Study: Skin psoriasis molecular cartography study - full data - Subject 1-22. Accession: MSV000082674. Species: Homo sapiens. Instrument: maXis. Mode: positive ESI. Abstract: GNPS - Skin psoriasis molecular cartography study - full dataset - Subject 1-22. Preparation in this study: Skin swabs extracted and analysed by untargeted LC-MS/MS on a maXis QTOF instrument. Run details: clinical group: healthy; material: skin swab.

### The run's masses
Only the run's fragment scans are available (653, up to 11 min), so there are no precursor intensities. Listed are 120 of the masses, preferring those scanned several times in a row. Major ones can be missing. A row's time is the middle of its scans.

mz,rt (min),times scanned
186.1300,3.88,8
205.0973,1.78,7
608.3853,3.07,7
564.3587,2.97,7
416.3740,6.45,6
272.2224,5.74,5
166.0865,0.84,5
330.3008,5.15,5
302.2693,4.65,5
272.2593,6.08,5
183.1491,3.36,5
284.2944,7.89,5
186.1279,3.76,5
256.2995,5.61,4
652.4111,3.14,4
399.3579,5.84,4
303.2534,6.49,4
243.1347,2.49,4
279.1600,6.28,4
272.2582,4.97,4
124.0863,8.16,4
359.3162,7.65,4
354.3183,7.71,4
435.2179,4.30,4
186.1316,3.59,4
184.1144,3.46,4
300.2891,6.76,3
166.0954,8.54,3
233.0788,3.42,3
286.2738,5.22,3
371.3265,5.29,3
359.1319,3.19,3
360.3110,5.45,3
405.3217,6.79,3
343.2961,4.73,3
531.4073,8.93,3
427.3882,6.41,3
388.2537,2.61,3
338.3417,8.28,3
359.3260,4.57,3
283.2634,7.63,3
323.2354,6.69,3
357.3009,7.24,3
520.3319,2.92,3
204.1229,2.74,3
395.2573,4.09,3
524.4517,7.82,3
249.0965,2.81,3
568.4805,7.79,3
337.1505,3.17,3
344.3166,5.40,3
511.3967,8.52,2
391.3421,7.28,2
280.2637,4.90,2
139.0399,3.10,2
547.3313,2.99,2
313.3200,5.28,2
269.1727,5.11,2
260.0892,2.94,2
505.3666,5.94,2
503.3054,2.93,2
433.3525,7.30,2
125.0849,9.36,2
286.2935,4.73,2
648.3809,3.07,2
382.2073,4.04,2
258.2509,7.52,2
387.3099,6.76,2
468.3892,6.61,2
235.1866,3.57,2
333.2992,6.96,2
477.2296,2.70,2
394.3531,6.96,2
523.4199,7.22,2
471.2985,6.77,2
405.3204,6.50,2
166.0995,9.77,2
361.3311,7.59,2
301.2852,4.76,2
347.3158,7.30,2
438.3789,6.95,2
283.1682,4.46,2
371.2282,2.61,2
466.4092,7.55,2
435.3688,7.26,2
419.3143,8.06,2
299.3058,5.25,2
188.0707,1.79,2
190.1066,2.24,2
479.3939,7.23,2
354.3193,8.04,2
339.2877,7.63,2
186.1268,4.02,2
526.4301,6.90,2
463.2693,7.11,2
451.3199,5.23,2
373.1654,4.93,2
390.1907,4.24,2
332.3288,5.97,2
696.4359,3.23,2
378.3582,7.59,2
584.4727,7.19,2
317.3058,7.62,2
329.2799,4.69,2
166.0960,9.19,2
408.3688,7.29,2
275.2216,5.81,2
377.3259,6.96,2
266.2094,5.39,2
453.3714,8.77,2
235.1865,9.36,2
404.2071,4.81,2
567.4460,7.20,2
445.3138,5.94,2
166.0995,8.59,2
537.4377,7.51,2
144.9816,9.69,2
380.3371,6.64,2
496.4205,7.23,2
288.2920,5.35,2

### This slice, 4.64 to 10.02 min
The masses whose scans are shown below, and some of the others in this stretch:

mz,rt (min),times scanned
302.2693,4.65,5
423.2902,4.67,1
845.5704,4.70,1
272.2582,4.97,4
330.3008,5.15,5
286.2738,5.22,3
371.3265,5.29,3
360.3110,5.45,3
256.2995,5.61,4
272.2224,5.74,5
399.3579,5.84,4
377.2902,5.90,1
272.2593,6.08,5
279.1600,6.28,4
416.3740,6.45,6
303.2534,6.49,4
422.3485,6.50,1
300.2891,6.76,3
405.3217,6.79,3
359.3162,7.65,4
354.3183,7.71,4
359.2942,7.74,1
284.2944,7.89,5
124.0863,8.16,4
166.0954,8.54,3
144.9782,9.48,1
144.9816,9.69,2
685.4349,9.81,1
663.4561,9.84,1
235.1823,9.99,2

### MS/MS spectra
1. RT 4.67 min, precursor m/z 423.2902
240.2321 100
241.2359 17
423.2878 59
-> [M+H]+ of C20H42N2O5S; probably CCCCCCCCCCCC(=O)NCCC[N+](C)(C)CC(O)CS(=O)(=O)[O-] or a near isomer. Estimated probability 0.77.
Annotated peaks:
- 240.2321 C15H30NO+
- 423.2878 C20H43N2O5S+ (precursor)

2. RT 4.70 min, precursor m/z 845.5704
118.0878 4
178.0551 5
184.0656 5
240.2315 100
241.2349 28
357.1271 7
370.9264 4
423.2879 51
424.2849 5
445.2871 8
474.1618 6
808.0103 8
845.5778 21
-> Elutes with scan 1, and together they fit one molecule, C20H42N2O5S, as [M+H]+ there and [2M+H]+ here. That would make the ion C40H85N4O10S2+.
Annotated peaks:
- 240.2315 C15H30NO+
- 845.5778 C40H85N4O10S2+ (precursor)

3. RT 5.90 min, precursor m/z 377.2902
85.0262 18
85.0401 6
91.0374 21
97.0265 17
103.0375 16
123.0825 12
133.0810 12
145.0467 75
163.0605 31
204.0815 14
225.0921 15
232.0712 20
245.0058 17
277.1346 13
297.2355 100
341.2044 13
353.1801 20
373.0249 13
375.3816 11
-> Best ion formula, uncertain: C20H41O6+. Some main peaks are unassigned, so the spectrum may be mixed.

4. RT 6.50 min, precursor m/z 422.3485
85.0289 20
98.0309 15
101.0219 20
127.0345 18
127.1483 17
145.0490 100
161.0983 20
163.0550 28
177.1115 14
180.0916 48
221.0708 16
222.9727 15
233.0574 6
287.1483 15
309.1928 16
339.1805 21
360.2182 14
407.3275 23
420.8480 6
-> [M+NH4]+ of C22H44O6; a weak lead is 2-hexadecoxy-6-(hydroxymethyl)oxane-3,4,5-triol, CCCCCCCCCCCCCCCCOC1OC(CO)C(O)C(O)C1O or something close to it.

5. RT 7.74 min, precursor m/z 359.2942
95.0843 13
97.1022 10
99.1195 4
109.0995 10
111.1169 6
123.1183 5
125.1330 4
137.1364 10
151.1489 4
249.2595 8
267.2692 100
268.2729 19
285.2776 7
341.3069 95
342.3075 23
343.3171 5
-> Best ion formula, uncertain: C24H39O2+. Some main peaks are unassigned, so the spectrum may be mixed.

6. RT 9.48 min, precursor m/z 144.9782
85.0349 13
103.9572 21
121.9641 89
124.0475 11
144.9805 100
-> Reads as inorganic or metal-containing ion. Estimated probability 0.80.

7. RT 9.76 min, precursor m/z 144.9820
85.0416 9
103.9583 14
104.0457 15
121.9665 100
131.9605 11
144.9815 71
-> Reads as inorganic or metal-containing ion. Estimated probability 0.80.

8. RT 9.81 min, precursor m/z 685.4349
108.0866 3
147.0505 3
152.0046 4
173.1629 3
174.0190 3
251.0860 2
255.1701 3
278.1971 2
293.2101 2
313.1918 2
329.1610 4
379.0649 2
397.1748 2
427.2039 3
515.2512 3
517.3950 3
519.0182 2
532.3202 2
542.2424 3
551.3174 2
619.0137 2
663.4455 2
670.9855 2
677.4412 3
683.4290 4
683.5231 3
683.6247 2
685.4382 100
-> The ion is C42H63NaO4P+. Another ion of the same compound would help confirm this.

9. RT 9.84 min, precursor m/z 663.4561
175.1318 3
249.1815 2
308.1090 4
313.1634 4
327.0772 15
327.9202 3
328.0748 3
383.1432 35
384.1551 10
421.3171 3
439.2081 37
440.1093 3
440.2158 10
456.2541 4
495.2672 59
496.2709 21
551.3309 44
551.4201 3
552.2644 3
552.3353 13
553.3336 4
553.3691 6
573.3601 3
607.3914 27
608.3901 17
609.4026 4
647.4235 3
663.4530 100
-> Level 2: Tris(2,4-di-tert-butylphenyl)phosphate | C42H63O4P | [M+H]+ | CC(C)(C)c1ccc(OP(=O)(Oc2ccc(C(C)(C)C)cc2C(C)(C)C)Oc2ccc(C(C)(C)C)cc2C(C)(C)C)c(C(C)(C)C)c1.
Annotated peaks:
- 327.0772 C18H16O4P+
- 383.1432 C22H24O4P+
- 495.2672 C30H40O4P+
- 551.3309 C34H48O4P+
- 607.3914 C38H56O4P+
- 609.4026 C38H58O4P+
- 663.4530 C42H64O4P+ (precursor)

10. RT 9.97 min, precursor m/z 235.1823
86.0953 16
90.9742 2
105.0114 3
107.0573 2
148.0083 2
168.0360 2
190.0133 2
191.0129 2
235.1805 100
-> Ion C14H23N2O+, likely [M+H]+ of C14H22N2O; structure open. A better scan would help confirm this. Estimated probability 0.78.
Annotated peaks:
- 86.0953 C5H12N+
- 235.1805 C14H23N2O+ (precursor)

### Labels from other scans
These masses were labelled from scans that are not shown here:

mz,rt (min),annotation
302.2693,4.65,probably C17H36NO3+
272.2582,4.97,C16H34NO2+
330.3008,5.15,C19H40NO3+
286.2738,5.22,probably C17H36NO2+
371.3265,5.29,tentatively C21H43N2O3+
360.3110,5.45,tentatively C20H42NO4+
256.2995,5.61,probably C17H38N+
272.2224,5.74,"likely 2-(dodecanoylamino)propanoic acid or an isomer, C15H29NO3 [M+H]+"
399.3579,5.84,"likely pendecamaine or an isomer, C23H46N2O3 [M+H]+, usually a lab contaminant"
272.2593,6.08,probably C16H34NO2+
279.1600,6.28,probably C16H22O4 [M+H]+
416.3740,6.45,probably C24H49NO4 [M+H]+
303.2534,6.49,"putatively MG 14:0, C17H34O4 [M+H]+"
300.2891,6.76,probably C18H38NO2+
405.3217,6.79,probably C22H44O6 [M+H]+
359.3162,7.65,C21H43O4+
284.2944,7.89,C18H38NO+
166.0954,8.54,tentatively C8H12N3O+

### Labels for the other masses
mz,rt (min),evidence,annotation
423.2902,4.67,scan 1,"likely CCCCCCCCCCCC(=O)NCCC[N+](C)(C)CC(O)CS(=O)(=O)[O-] or an isomer, C20H42N2O5S [M+H]+, usually a lab contaminant"
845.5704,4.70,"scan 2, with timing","probably [2M+H]+ of the molecule that gives 423.2902 (C20H42N2O5S), usually a lab contaminant"
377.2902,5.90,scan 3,tentatively C20H41O6+ (the spectrum may be mixed)
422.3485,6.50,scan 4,"tentatively 2-hexadecoxy-6-(hydroxymethyl)oxane-3,4,5-triol or an isomer, C22H44O6 [M+NH4]+"
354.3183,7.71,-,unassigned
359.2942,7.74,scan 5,tentatively C24H39O2+ (the spectrum may be mixed)
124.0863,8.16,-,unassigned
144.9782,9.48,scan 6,probably an inorganic or metal-containing ion
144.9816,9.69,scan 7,probably an inorganic or metal-containing ion
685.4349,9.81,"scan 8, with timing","probably [M+Na]+ of the molecule that gives 663.4561 (putatively Tris(2,4-di-tert-butylphenyl)phosphate), usually a lab contaminant"
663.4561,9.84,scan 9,"putatively Tris(2,4-di-tert-butylphenyl)phosphate, C42H63O4P [M+H]+, usually a lab contaminant"
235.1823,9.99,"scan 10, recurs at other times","probably C14H22N2O [M+H]+ (perhaps background, or a peak's tail)"

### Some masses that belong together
- At 4.67 min, 2 masses probably come from one molecule, likely CCCCCCCCCCCC(=O)NCCC[N+](C)(C)CC(O)CS(=O)(=O)[O-] or an isomer (C20H42N2O5S), usually a lab contaminant: 423.2902 [M+H]+ and 845.5704 [2M+H]+.
- At 9.84 min, 2 masses probably come from one molecule, putatively Tris(2,4-di-tert-butylphenyl)phosphate (C42H63O4P), usually a lab contaminant: 663.4561 [M+H]+ and 685.4349 [M+Na]+.